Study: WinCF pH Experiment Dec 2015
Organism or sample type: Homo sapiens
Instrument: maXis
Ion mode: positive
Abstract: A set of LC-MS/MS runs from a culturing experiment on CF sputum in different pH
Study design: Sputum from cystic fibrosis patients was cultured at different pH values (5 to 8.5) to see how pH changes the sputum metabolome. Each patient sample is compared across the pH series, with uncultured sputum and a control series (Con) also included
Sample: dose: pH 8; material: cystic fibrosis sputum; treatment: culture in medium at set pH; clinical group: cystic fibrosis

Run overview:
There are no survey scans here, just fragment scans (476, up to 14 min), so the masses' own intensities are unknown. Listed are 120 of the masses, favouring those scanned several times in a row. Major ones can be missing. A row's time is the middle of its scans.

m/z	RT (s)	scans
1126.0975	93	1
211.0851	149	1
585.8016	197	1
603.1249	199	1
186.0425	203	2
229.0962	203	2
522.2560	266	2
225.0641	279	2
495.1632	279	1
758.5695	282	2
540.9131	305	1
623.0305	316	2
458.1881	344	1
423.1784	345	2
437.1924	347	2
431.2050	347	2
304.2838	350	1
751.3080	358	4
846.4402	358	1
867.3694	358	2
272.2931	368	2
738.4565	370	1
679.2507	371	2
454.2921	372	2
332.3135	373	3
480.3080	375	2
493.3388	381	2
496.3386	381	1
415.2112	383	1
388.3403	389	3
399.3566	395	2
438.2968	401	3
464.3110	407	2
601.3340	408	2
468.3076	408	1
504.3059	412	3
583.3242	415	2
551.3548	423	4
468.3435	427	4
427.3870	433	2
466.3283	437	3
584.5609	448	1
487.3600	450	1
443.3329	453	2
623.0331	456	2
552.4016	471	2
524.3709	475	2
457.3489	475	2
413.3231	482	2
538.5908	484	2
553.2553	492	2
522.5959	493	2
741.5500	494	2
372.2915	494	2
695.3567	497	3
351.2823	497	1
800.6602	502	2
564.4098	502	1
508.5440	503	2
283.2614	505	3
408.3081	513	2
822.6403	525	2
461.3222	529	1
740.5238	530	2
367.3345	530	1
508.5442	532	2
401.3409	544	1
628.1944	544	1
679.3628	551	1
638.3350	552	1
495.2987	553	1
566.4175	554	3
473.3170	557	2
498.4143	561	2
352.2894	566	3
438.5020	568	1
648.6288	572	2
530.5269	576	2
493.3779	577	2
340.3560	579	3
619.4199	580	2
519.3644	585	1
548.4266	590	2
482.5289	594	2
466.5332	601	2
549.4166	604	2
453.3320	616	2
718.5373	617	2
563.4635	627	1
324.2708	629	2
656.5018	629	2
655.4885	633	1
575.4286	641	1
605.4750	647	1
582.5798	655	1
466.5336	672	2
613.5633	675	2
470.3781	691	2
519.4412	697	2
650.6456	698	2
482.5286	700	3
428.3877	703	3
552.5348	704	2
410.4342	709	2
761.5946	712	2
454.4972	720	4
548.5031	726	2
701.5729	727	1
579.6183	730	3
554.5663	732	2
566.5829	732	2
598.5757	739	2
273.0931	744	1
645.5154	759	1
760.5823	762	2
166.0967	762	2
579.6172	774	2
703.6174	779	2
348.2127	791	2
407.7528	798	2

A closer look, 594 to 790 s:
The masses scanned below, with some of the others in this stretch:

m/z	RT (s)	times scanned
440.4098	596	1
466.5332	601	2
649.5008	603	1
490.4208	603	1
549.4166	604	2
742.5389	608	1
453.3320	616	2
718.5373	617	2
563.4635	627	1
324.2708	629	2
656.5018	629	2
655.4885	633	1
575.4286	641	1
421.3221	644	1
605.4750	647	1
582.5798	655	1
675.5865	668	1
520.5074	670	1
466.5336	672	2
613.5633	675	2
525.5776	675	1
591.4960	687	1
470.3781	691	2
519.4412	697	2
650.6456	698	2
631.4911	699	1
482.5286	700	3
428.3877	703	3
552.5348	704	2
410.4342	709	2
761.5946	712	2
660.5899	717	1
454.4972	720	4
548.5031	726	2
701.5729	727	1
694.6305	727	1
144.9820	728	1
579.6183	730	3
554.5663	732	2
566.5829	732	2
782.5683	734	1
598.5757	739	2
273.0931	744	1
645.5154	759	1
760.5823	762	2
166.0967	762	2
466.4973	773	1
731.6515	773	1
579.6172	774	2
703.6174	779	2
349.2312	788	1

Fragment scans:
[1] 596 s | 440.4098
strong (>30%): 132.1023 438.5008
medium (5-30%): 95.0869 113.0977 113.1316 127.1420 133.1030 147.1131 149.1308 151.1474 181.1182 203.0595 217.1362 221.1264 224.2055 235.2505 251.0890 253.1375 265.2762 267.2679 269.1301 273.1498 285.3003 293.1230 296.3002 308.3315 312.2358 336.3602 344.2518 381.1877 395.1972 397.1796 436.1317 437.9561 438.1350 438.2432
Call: Ion formula probably C27H54NO3+. A better scan would help confirm this. Much of the strong signal is not assigned to this ion.

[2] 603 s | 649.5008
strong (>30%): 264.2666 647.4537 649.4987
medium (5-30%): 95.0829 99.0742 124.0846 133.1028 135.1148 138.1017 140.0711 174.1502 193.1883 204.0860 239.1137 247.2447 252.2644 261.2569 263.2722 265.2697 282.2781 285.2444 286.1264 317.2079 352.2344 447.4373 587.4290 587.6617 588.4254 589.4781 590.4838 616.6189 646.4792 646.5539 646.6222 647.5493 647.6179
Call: Neutral losses: C2H4O2 to 589.4781. Fragments with one fitting formula: 140.0711 C7H10NO2+. Formula: undetermined. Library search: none.

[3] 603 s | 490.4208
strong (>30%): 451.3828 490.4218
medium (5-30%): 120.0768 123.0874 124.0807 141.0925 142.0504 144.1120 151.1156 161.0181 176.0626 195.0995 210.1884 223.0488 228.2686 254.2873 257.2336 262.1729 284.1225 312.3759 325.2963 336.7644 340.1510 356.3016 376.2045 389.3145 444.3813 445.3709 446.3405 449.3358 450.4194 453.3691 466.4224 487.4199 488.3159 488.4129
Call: Ion formula probably C29H57NNaO3+. Another ion of the same compound would help confirm this.

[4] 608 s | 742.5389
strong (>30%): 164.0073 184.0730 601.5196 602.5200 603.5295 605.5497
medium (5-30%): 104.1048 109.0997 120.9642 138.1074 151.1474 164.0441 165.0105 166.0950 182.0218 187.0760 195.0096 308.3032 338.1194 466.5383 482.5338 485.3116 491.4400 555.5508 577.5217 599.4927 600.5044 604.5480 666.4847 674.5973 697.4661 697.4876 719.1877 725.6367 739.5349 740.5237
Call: Neutral losses: C2H8NO4P to 601.5196. Fragments with one fitting formula: 151.1474 C11H19+. Formula: undetermined. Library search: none.

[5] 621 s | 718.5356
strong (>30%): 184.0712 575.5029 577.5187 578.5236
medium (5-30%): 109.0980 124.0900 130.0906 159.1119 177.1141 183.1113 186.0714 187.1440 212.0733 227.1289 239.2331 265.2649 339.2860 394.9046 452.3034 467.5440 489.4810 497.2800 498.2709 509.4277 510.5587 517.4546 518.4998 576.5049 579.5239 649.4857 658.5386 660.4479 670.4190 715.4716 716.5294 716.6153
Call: Composition C39H77NO8P+; not identified further. Estimated probability 0.97. Likely class: Glycerophospholipids.
Peak formulas, by exact mass: 578.5236 = C33H73NO4P+; 577.5187 = C37H69O4+; 575.5029 = C37H67O4+; 510.5587 = C34H72NO+; 509.4277 = C28H62O5P+; 339.2860 = C21H39O3+

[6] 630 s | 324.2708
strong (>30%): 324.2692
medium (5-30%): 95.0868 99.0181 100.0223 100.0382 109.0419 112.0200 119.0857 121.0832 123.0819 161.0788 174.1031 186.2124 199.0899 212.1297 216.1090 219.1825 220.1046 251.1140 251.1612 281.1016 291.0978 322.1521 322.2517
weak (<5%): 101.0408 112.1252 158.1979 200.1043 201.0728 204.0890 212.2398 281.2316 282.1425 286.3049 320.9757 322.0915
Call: Fragments with one fitting formula: 119.0857 C9H11+, 99.0181 C3H3N2O2+. Formula: undetermined. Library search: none.

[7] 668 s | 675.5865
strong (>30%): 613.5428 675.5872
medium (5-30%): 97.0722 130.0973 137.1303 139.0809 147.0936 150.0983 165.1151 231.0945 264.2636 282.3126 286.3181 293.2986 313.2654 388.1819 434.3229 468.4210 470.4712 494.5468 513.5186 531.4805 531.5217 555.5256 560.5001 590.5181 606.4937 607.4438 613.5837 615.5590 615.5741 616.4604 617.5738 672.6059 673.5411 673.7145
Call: Ion formula probably C43H79O5+. A better scan would help confirm this. Much of the strong signal is not assigned to this ion.

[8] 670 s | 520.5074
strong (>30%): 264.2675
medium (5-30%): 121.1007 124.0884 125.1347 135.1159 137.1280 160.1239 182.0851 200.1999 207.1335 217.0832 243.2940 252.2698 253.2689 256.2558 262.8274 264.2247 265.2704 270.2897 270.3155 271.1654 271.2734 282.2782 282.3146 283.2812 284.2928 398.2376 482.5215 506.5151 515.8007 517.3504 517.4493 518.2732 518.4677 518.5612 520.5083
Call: Fragments are those of a ceramide. Mass fits Cer 18:1;O2/16:0, C34H67NO3, as [M+H-H2O]+.
Peak formulas, by exact mass: 520.5083 = C34H66NO2+ (precursor); 284.2928 = C18H38NO+; 282.3146 = C19H40N+; 282.2782 = C18H36NO+; 270.3155 = C18H40N+; 264.2675 = C18H34N+; 200.1999 = C12H26NO+; 135.1159 = C10H15+; 121.1007 = C9H13+

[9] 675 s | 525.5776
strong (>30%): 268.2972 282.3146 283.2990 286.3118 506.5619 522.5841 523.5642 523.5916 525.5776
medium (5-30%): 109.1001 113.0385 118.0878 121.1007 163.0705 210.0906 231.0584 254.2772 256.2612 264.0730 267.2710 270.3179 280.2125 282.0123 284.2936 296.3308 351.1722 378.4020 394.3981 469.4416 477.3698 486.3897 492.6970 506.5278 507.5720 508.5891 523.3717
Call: Fragments with one fitting formula: 121.1007 C9H13+, 113.0385 C9H5+. Formula: undetermined. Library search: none.

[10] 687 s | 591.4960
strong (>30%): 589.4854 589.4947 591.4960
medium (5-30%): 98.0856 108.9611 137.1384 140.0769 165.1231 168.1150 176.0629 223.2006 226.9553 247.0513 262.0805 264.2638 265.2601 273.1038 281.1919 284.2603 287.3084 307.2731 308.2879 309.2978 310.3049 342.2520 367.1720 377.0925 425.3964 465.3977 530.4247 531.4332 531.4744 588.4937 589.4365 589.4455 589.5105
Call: Ion formula probably C37H67O5+. Much of the strong signal is not assigned to this ion.

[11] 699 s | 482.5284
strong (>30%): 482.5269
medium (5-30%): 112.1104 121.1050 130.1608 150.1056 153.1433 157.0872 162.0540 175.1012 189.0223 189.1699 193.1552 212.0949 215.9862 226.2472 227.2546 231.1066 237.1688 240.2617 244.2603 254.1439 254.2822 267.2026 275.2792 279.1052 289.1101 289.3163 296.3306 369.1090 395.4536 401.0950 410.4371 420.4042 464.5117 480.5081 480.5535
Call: Ion formula probably C32H68NO+. A better scan would help confirm this.

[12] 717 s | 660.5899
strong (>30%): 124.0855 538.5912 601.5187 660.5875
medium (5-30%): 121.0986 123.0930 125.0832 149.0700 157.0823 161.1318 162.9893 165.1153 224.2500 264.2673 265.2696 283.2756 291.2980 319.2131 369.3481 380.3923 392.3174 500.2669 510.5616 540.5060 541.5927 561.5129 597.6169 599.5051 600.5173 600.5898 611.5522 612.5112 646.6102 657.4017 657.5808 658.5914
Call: Ion formula probably C40H79NNaO4+. Another ion of the same compound would help confirm this.

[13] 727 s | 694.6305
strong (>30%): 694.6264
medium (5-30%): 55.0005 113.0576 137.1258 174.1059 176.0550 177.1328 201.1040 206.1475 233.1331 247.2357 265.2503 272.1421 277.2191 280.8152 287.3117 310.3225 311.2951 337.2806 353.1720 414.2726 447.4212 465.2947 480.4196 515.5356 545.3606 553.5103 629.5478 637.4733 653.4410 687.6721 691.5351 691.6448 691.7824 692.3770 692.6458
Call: Ion formula probably C43H84NO5+.

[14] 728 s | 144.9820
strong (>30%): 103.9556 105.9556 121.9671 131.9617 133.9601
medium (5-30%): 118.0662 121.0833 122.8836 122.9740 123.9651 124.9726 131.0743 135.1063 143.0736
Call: Likely inorganic or metal-containing ion. Estimated probability 0.80.

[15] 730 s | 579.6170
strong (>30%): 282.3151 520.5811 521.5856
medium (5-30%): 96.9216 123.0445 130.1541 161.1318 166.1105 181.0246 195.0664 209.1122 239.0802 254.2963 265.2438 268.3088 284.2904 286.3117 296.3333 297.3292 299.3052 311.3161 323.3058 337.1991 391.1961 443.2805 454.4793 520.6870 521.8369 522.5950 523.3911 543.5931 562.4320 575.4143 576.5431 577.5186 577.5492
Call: Fragments with one fitting formula: 161.1318 C12H17+, 123.0445 C7H7O2+. Formula: undetermined. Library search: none.

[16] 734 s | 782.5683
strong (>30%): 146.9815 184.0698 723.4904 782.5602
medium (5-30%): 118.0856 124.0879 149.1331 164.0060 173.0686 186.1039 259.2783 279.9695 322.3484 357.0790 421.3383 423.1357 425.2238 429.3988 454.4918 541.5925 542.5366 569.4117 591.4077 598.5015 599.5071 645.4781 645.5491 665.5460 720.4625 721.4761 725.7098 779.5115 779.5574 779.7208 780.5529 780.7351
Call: Ion formula probably C44H81NO8P+. A better scan would help confirm this.

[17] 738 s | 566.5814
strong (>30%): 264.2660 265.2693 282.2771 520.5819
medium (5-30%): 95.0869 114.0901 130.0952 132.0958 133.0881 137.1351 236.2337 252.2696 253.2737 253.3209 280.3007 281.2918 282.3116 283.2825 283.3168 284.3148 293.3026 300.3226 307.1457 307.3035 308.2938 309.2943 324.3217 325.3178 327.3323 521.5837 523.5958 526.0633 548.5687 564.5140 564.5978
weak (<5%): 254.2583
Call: Ion formula probably C37H76NO2+. A better scan would help confirm this.

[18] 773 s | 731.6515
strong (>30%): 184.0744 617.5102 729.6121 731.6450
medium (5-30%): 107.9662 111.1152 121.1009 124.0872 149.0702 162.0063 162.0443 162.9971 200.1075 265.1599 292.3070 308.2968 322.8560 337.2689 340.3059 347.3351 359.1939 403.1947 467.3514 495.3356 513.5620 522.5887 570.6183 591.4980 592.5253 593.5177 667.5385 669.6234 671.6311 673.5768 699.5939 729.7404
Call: Neutral losses: C2H4O2 to 671.6311. Fragments with one fitting formula: 121.1009 C9H13+. Formula: undetermined. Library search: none.

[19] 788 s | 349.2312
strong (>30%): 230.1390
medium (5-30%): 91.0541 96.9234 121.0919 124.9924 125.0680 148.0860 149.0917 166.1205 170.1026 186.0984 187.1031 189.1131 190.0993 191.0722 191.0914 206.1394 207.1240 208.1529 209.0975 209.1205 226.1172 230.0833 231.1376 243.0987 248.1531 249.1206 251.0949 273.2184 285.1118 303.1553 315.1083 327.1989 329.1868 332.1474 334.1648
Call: Fragments with one fitting formula: 91.0541 C7H7+. Formula candidates: C16H33N2O6+ 0.08. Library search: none.

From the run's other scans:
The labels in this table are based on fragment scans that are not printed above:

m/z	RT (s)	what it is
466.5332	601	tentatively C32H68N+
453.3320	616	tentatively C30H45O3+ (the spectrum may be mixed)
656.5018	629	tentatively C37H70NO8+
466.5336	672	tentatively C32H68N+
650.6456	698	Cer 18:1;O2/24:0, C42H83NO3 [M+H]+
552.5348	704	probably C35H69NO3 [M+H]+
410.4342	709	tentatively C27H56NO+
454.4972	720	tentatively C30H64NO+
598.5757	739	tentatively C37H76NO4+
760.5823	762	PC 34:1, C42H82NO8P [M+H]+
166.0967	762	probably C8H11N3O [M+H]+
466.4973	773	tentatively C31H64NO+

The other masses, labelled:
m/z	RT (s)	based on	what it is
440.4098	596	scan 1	tentatively C27H54NO3+ (the spectrum may be mixed)
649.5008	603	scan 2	unassigned
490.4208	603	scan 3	tentatively C29H57NNaO3+
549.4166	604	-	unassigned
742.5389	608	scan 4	unassigned
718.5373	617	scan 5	C39H77NO8P+
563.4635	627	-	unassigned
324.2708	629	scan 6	unassigned
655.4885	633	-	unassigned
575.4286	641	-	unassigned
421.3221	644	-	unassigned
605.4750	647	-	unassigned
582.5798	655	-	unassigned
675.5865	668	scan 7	tentatively C43H79O5+ (the spectrum may be mixed)
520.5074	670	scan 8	Cer 18:1;O2/16:0, C34H67NO3 [M+H-H2O]+
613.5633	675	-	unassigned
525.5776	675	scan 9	unassigned
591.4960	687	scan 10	tentatively C37H67O5+ (the spectrum may be mixed)
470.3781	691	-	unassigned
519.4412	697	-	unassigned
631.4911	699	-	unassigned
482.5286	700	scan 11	tentatively C32H68NO+
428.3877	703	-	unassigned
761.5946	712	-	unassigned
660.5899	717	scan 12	tentatively C40H79NNaO4+
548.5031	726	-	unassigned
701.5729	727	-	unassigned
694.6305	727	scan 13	tentatively C43H84NO5+
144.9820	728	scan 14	probably an inorganic or metal-containing ion
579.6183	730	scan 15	unassigned
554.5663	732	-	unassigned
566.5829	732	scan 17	tentatively C37H76NO2+
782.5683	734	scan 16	tentatively C44H81NO8P+
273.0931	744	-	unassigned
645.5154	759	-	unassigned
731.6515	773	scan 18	unassigned
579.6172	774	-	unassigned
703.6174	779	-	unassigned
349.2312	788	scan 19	unassigned